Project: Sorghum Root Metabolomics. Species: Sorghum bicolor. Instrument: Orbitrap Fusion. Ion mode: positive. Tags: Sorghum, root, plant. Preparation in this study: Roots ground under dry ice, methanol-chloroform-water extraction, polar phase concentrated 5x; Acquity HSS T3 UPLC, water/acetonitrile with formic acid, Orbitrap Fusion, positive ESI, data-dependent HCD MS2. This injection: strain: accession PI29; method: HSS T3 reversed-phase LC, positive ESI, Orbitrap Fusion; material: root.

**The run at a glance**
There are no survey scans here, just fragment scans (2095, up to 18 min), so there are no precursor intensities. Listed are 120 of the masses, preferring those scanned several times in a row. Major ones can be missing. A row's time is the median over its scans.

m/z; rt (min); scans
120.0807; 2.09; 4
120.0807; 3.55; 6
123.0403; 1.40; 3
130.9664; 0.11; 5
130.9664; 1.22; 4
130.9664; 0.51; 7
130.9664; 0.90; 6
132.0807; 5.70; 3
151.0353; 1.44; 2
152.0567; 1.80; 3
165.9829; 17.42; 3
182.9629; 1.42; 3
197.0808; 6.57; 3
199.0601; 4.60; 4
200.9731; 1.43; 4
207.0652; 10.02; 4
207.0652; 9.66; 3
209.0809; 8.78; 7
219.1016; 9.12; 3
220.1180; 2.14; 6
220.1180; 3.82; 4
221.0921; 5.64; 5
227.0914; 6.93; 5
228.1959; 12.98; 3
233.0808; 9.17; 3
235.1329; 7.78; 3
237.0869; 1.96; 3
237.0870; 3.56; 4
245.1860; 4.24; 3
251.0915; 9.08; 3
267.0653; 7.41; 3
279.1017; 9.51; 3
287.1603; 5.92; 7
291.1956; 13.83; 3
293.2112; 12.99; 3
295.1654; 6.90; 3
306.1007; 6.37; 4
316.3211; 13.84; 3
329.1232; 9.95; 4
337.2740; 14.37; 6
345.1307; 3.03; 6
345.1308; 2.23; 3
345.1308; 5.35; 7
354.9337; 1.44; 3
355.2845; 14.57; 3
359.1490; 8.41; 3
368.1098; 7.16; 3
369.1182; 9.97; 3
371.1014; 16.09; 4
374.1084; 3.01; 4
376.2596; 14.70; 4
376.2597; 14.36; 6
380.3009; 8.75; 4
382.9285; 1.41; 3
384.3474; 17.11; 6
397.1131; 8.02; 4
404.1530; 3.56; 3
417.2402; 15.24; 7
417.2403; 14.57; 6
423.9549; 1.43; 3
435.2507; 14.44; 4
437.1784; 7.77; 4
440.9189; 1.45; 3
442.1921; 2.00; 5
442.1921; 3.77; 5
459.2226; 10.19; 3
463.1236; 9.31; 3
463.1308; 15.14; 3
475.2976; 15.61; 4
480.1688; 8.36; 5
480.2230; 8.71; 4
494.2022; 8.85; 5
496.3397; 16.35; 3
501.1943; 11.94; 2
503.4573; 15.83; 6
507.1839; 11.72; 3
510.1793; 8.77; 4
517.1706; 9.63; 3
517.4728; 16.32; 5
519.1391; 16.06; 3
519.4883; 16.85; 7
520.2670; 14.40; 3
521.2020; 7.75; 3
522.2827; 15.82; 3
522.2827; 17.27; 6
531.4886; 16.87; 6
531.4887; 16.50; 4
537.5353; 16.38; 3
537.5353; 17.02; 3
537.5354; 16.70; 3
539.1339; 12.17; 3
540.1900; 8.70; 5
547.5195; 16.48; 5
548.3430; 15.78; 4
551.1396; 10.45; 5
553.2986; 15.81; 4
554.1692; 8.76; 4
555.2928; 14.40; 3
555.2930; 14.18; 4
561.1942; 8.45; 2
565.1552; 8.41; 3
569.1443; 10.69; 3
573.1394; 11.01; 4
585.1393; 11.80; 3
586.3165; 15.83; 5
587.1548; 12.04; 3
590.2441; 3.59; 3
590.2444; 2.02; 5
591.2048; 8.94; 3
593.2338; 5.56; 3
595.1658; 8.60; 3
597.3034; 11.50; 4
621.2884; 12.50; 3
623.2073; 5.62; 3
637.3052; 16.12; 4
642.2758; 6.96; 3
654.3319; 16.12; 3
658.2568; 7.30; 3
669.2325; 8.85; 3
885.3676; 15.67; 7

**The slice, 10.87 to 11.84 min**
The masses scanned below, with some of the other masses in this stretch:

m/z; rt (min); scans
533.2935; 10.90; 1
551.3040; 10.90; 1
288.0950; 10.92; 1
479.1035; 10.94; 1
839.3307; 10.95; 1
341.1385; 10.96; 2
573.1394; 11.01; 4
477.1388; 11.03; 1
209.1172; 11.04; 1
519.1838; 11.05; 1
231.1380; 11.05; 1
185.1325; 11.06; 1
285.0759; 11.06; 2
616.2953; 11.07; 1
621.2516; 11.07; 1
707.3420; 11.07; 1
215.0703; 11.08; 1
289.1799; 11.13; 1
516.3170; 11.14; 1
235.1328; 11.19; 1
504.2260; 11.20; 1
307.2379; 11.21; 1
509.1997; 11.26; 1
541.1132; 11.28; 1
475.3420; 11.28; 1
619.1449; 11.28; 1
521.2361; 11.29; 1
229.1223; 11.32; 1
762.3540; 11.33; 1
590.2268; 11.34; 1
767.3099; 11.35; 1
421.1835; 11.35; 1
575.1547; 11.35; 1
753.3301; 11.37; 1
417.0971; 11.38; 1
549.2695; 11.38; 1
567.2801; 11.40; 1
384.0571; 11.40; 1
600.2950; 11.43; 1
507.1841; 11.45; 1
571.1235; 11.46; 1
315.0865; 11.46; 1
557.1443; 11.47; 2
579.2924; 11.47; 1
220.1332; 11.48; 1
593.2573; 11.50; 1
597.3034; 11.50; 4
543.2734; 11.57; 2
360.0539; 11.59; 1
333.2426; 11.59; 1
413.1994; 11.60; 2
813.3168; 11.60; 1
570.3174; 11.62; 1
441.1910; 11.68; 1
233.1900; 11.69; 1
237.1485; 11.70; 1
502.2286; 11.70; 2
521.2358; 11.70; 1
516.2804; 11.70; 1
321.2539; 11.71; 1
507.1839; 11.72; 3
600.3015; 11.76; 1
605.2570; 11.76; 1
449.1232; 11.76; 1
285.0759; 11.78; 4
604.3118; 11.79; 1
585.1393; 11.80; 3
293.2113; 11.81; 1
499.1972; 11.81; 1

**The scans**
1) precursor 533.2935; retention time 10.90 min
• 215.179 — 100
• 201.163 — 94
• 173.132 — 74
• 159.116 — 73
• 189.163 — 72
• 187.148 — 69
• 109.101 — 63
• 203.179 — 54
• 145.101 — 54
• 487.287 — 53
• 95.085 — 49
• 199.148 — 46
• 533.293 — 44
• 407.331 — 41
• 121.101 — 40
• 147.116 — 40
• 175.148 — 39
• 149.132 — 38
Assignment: Level 4: C30H45O6S+.
Peak assignments:
- 95.085 C7H11+
- 109.101 C8H13+
- 121.101 C9H13+
- 145.101 C11H13+
- 147.116 C11H15+
- 149.132 C11H17+
- 159.116 C12H15+
- 173.132 C13H17+
- 175.148 C13H19+
- 187.148 C14H19+
- 189.163 C14H21+
- 199.148 C15H19+
- 201.163 C15H21+
- 203.179 C15H23+
- 215.179 C16H23+
- 487.287 C29H43O4S+
- 533.293 C30H45O6S+ precursor

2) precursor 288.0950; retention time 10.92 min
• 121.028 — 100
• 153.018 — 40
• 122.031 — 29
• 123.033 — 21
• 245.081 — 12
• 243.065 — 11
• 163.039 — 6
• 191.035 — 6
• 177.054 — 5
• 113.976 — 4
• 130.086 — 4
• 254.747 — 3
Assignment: C16H15O5+; most likely C16H14O5 as [M+H]+. No structure assigned. The selected precursor is its M+1 isotope peak.

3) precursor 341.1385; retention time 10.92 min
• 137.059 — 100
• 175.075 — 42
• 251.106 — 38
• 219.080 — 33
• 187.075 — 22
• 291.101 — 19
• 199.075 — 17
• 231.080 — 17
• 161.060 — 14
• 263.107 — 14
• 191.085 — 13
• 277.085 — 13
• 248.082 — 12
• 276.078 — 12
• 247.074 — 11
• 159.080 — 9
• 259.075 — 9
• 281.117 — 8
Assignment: The ion is C20H21O5+.
Peak assignments:
- 137.059 C8H9O2+
- 159.080 C11H11O+
- 161.060 C10H9O2+
- 175.075 C11H11O2+
- 187.075 C12H11O2+
- 191.085 C15H11+
- 199.075 C13H11O2+
- 219.080 C16H11O+
- 231.080 C17H11O+
- 247.074 C17H11O2+
- 248.082 C17H12O2+•
- 251.106 C17H15O2+
- 259.075 C18H11O2+
- 263.107 C18H15O2+
- 276.078 C18H12O3+•
- 277.085 C18H13O3+
- 291.101 C19H15O3+

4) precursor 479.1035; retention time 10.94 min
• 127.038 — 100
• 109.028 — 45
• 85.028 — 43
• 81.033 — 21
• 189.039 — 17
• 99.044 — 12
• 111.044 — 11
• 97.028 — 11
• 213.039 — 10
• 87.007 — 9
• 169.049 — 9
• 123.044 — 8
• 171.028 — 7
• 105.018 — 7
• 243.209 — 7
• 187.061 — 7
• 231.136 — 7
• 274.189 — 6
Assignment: Tentative composition C18H23O15+.
Peak assignments:
- 81.033 C5H5O+
- 85.028 C4H5O2+
- 87.007 C3H3O3+
- 97.028 C5H5O2+
- 99.044 C5H7O2+
- 105.018 C3H5O4+
- 109.028 C6H5O2+
- 111.044 C6H7O2+
- 123.044 C7H7O2+
- 127.038 C6H7O3+
- 169.049 C8H9O4+
- 171.028 C7H7O5+
- 189.039 C7H9O6+
- 213.039 C9H9O6+

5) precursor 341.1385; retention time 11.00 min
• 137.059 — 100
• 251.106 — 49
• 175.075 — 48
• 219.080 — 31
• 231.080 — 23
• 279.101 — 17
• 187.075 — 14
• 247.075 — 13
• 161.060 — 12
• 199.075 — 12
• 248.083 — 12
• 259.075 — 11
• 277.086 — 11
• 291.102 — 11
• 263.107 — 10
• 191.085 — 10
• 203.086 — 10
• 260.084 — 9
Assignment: The ion is C20H21O5+.
Peak assignments:
- 137.059 C8H9O2+
- 161.060 C10H9O2+
- 175.075 C11H11O2+
- 187.075 C12H11O2+
- 191.085 C15H11+
- 199.075 C13H11O2+
- 203.086 C16H11+
- 219.080 C16H11O+
- 231.080 C17H11O+
- 247.075 C17H11O2+
- 248.083 C17H12O2+•
- 251.106 C17H15O2+
- 259.075 C18H11O2+
- 277.086 C18H13O3+
- 279.101 C18H15O3+

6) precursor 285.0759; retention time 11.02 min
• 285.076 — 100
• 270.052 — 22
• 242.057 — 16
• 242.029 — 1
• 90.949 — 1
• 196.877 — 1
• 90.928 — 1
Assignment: C16H13O5+; most likely C16H12O5 as [M+H]+. No structure assigned.
Peak assignments:
- 242.057 C14H10O4+•
- 270.052 C15H10O5+•
- 285.076 C16H13O5+ precursor

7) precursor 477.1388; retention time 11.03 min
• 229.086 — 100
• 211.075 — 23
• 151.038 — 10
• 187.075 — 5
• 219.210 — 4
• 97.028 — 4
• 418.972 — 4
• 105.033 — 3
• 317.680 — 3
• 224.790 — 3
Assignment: C23H25O11+; most likely C23H24O11 as [M+H]+. No structure assigned.
Peak assignments:
- 151.038 C8H7O3+
- 187.075 C12H11O2+
- 211.075 C14H11O2+
- 229.086 C14H13O3+

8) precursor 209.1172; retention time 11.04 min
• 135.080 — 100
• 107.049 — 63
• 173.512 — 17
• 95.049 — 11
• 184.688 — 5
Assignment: The ion is C12H17O3+. May be an in-source fragment.
Peak assignments:
- 95.049 C6H7O+
- 107.049 C7H7O+
- 135.080 C9H11O+

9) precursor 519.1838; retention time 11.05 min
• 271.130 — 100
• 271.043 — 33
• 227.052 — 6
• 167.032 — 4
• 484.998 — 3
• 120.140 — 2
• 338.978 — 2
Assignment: C24H32NaO11+; most likely C24H32O11 as [M+Na]+. No structure assigned.
Peak assignments:
- 227.052 C8H12NaO6+
- 271.130 C15H20NaO3+

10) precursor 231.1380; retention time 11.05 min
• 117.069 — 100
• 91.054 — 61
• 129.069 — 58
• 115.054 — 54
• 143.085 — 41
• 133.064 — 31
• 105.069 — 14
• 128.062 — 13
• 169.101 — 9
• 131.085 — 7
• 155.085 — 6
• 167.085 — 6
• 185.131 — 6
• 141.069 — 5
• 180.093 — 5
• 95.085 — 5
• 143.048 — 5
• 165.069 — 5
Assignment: The ion is C15H19O2+.
Peak assignments:
- 91.054 C7H7+
- 95.085 C7H11+
- 105.069 C8H9+
- 115.054 C9H7+
- 117.069 C9H9+
- 128.062 C10H8+•
- 129.069 C10H9+
- 131.085 C10H11+
- 133.064 C9H9O+
- 141.069 C11H9+
- 143.048 C10H7O+
- 143.085 C11H11+
- 155.085 C12H11+
- 165.069 C13H9+
- 167.085 C13H11+
- 169.101 C13H13+
- 185.131 C14H17+

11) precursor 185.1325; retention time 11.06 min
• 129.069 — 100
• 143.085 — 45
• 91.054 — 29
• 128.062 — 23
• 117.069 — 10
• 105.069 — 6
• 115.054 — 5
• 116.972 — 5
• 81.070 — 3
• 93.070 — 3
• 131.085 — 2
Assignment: The ion is C14H17+.
Peak assignments:
- 91.054 C7H7+
- 105.069 C8H9+
- 115.054 C9H7+
- 117.069 C9H9+
- 128.062 C10H8+•
- 129.069 C10H9+
- 143.085 C11H11+

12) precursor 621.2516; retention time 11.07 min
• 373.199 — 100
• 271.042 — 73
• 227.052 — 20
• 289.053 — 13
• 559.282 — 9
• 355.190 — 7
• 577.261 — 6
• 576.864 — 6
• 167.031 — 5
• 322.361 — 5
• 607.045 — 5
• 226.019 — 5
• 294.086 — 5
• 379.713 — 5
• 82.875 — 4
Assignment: C29H42NaO13+; most likely C29H42O13 as [M+Na]+. No structure assigned.
Peak assignments:
- 167.031 C6H8NaO4+
- 227.052 C8H12NaO6+
- 271.042 C9H12NaO8+
- 289.053 C9H14NaO9+
- 373.199 C22H29O5+
- 577.261 C28H42NaO11+

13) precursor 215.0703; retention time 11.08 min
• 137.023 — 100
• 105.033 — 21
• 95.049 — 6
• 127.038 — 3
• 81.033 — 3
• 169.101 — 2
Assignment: The ion is C13H11O3+. Class: Benzene and substituted derivatives.
Peak assignments:
- 95.049 C6H7O+
- 105.033 C7H5O+
- 137.023 C7H5O3+

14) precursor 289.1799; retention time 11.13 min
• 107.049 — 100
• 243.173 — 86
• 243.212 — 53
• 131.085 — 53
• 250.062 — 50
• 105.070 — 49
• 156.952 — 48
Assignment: The ion is C18H25O3+.
Peak assignments:
- 105.070 C8H9+
- 107.049 C7H7O+
- 131.085 C10H11+
- 243.173 C17H23O+
Possible structures for C18H24O3 [M+H]+ (probability):
- Psoracorylifol C, C=CC1(C)CCC2(C(C)C)OC(c3ccc(O)cc3)C1O2, p=0.27
- CC1=CC(C)C2(CO)COC(c3ccccc3O)C1C2C, p=0.15
- CC1=CC(C)C2(CO)COC(c3ccc(O)cc3)C1C2C, p=0.10
- something else, p=0.48

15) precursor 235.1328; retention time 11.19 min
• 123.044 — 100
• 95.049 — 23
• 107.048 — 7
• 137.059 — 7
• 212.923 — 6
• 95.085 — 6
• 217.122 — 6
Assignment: The ion is C14H19O3+.
Peak assignments:
- 95.049 C6H7O+
- 95.085 C7H11+
- 107.048 C7H7O+
- 123.044 C7H7O2+
- 137.059 C8H9O2+
- 217.122 C14H17O2+

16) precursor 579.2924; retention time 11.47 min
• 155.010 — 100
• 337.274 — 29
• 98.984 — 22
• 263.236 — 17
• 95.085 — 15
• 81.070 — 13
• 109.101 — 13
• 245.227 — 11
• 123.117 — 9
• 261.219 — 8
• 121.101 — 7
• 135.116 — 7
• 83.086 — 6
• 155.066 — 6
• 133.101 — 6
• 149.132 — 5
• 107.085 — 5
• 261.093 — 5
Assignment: Tentative composition C27H48O11P+. Class: Glycerophospholipids.
Peak assignments:
- 81.070 C6H9+
- 83.086 C6H11+
- 95.085 C7H11+
- 98.984 H4O4P+
- 107.085 C8H11+
- 109.101 C8H13+
- 121.101 C9H13+
- 123.117 C9H15+
- 133.101 C10H13+
- 135.116 C10H15+
- 149.132 C11H17+
- 155.010 C3H8O5P+
- 263.236 C18H31O+

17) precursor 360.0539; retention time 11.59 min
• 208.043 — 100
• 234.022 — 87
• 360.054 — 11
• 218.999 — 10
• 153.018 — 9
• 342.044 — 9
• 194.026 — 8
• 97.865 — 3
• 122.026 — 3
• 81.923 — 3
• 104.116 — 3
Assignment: C17H14NO6S+; most likely C17H13NO6S as [M+H]+. No structure assigned.
Peak assignments:
- 153.018 C7H5O4+
- 194.026 C9H8NO2S+
- 208.043 C10H10NO2S+
- 234.022 C11H8NO3S+
- 360.054 C17H14NO6S+ precursor

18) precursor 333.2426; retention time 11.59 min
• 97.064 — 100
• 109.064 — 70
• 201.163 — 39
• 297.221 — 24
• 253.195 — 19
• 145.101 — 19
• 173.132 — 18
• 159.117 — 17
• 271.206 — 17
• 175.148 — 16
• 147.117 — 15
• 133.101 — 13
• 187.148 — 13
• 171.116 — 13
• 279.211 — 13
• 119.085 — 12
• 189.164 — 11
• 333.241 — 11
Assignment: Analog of 17alpha-hydroxyprogesterone (CC(=O)C1(O)CCC2C3CC=C4CC(=O)CCC4(C)C3CCC21C); mass difference +2.0157, +H2. Likely C21H32O3, observed as [M+H]+. Likely change: two more hydrogens (a reduced form). The scaffold is a hypothesis.
Peak assignments:
- 97.064 C6H9O+
- 109.064 C7H9O+
- 119.085 C9H11+
- 133.101 C10H13+
- 145.101 C11H13+
- 147.117 C11H15+
- 159.117 C12H15+
- 171.116 C13H15+
- 173.132 C13H17+
- 175.148 C13H19+
- 187.148 C14H19+
- 189.164 C14H21+
- 201.163 C15H21+
- 253.195 C19H25+
- 279.211 C21H27+
- 333.241 C21H33O3+ precursor

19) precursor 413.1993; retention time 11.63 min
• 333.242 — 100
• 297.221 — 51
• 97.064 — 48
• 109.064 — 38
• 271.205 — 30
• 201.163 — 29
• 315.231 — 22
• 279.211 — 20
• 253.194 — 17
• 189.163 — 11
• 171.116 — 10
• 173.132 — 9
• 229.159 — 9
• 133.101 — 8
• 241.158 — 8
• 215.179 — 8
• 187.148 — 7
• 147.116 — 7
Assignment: C21H33O6S+; most likely C21H32O6S as [M+H]+. No structure assigned.
Peak assignments:
- 97.064 C6H9O+
- 109.064 C7H9O+
- 133.101 C10H13+
- 147.116 C11H15+
- 171.116 C13H15+
- 173.132 C13H17+
- 187.148 C14H19+
- 189.163 C14H21+
- 201.163 C15H21+
- 215.179 C16H23+
- 241.158 C17H21O+
- 253.194 C19H25+
- 271.205 C19H27O+
- 315.231 C21H31O2+
- 333.242 C21H33O3+

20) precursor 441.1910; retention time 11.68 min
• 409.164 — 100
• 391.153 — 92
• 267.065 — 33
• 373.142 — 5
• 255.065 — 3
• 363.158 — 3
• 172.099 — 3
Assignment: C25H29O7+; most likely C25H28O7 as [M+H]+. No structure assigned.
Peak assignments:
- 267.065 C16H11O4+
- 373.142 C24H21O4+
- 391.153 C24H23O5+
- 409.164 C24H25O6+

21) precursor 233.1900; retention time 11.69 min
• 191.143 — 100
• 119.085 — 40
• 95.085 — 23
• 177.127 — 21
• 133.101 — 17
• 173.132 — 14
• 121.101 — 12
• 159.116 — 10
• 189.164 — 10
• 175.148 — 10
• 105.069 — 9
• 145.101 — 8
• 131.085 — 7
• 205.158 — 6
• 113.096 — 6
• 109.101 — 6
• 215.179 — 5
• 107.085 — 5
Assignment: The ion is C16H25O+.
Peak assignments:
- 95.085 C7H11+
- 105.069 C8H9+
- 107.085 C8H11+
- 109.101 C8H13+
- 113.096 C7H13O+
- 119.085 C9H11+
- 121.101 C9H13+
- 131.085 C10H11+
- 133.101 C10H13+
- 145.101 C11H13+
- 159.116 C12H15+
- 173.132 C13H17+
- 175.148 C13H19+
- 177.127 C12H17O+
- 189.164 C14H21+
- 191.143 C13H19O+
- 205.158 C14H21O+
- 215.179 C16H23+

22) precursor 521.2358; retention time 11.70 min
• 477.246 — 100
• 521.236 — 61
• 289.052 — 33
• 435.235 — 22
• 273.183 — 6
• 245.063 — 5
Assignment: C25H38NaO10+; most likely C25H38O10 as [M+Na]+. No structure assigned.
Peak assignments:
- 245.063 C8H14NaO7+
- 289.052 C9H14NaO9+
- 435.235 C22H36NaO7+
- 477.246 C24H38NaO8+
- 521.236 C25H38NaO10+ precursor

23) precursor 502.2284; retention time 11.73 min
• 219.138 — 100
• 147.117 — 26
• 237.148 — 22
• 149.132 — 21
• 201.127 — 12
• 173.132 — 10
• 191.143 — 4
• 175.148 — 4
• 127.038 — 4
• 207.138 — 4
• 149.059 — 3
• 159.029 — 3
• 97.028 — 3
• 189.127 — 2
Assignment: C23H36NO11+; most likely C23H32O11 as [M+NH4]+. No structure assigned.
Peak assignments:
- 147.117 C11H15+
- 149.132 C11H17+
- 173.132 C13H17+
- 175.148 C13H19+
- 191.143 C13H19O+
- 201.127 C14H17O+
- 219.138 C14H19O2+
- 237.148 C14H21O3+

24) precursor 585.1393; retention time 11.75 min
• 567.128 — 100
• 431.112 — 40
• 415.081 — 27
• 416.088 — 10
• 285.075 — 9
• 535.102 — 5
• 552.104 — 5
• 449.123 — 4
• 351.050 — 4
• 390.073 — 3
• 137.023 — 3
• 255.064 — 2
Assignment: C32H25O11+; most likely C32H24O11 as [M+H]+. No structure assigned.
Peak assignments:
- 285.075 C16H13O5+
- 415.081 C24H15O7+
- 416.088 C24H16O7+•
- 431.112 C25H19O7+
- 449.123 C25H21O8+
- 535.102 C31H19O9+
- 567.128 C32H23O10+

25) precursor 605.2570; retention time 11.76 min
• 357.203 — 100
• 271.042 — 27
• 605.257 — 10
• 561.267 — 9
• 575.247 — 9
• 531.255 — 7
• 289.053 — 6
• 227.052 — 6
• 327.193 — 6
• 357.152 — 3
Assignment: C29H42NaO12+; most likely C29H42O12 as [M+Na]+. No structure assigned. Class: Prenol lipids.
Peak assignments:
- 227.052 C8H12NaO6+
- 271.042 C9H12NaO8+
- 357.203 C20H30NaO4+
- 531.255 C27H40NaO9+
- 605.257 C29H42NaO12+ precursor

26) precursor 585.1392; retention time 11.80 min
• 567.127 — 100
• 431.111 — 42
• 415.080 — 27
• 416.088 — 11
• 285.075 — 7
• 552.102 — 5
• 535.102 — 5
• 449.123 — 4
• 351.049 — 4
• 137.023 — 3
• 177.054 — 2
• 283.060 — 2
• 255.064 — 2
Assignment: C32H25O11+; most likely C32H24O11 as [M+H]+. No structure assigned.
Peak assignments:
- 285.075 C16H13O5+
- 415.080 C24H15O7+
- 416.088 C24H16O7+•
- 431.111 C25H19O7+
- 535.102 C31H19O9+
- 567.127 C32H23O10+

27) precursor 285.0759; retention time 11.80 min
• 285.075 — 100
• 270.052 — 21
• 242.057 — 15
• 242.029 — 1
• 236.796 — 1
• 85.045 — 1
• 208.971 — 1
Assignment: The ion is C16H13O5+.
Peak assignments:
- 242.057 C14H10O4+•
- 270.052 C15H10O5+•
- 285.075 C16H13O5+ precursor

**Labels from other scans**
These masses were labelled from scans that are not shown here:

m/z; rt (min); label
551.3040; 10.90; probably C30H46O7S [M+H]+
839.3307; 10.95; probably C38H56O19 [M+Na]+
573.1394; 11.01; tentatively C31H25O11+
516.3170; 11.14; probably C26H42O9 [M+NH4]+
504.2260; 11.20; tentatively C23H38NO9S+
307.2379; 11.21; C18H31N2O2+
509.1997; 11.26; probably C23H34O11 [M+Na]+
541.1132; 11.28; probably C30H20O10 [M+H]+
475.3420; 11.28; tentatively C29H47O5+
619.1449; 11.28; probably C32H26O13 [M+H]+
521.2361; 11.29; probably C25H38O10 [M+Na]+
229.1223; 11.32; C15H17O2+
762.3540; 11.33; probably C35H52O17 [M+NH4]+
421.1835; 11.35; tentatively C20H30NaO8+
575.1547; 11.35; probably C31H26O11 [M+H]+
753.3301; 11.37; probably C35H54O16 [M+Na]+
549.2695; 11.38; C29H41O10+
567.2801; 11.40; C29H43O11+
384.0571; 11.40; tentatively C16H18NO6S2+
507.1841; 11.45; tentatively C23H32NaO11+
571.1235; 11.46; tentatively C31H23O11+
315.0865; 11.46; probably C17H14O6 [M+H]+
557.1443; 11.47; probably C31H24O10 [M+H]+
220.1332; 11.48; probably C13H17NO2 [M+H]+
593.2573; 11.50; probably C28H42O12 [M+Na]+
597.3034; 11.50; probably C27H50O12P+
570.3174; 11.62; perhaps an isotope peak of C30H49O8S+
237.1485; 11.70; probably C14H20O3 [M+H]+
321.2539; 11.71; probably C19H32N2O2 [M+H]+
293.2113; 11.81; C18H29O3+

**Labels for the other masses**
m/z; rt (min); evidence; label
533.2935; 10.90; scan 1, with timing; probably [M+H-H2O]+ of the molecule that gives 551.3040 (C30H46O7S)
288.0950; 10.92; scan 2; perhaps an isotope peak of C16H15O5+
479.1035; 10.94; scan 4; tentatively C18H23O15+
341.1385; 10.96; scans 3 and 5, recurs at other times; C20H21O5+ (perhaps background, or a peak's tail)
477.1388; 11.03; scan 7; probably C23H24O11 [M+H]+
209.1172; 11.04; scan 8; C12H17O3+
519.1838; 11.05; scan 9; probably C24H32O11 [M+Na]+
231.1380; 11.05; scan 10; C15H19O2+
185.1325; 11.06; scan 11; C14H17+
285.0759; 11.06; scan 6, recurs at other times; probably C16H12O5 [M+H]+ (perhaps background, or a peak's tail)
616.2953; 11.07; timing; probably [M+NH4]+ of the molecule that gives 621.2516 (C29H42O13)
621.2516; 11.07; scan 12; probably C29H42O13 [M+Na]+
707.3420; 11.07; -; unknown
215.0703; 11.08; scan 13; C13H11O3+
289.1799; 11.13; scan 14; C18H25O3+
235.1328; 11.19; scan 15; C14H19O3+
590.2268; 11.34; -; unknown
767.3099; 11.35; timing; probably [M+Na]+ of the molecule that gives 762.3540 (C35H52O17)
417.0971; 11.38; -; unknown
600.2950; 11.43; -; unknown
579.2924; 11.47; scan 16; tentatively C27H48O11P+
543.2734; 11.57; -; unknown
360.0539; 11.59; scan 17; probably C17H13NO6S [M+H]+
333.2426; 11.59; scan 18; probably C21H32O3 [M+H]+
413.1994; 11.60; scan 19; probably C21H32O6S [M+H]+
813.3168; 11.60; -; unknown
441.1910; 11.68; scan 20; probably C25H28O7 [M+H]+
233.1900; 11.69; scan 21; C16H25O+
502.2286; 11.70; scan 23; probably C23H32O11 [M+NH4]+
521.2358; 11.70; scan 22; probably C25H38O10 [M+Na]+
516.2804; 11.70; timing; probably [M+NH4]+ of the molecule that gives 521.2358 (C25H38O10)
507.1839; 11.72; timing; probably [M+Na]+ of the molecule that gives 502.2286 (C23H32O11)
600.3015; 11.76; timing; probably [M+NH4]+ of the molecule that gives 605.2570 (C29H42O12)
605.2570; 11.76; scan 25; probably C29H42O12 [M+Na]+
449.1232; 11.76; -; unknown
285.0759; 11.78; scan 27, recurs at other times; C16H13O5+ (perhaps background, or a peak's tail)
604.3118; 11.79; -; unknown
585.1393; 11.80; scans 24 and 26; probably C32H24O11 [M+H]+
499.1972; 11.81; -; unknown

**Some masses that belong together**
- At 10.90 min, 2 masses probably come from one molecule, C30H46O7S: 551.3040 [M+H]+ and 533.2935 [M+H-H2O]+.
- At 11.07 min, 2 masses probably come from one molecule, C29H42O13: 621.2516 [M+Na]+ and 616.2953 [M+NH4]+.
- At 11.33 min, 2 masses probably come from one molecule, C35H52O17: 762.3540 [M+NH4]+ and 767.3099 [M+Na]+.
- At 11.70 min, 2 masses probably come from one molecule, C23H32O11: 502.2286 [M+NH4]+ and 507.1839 [M+Na]+.
- At 11.70 min, 2 masses probably come from one molecule, C25H38O10: 521.2358 [M+Na]+ and 516.2804 [M+NH4]+.
- At 11.76 min, 2 masses probably come from one molecule, C29H42O12: 605.2570 [M+Na]+ and 600.3015 [M+NH4]+.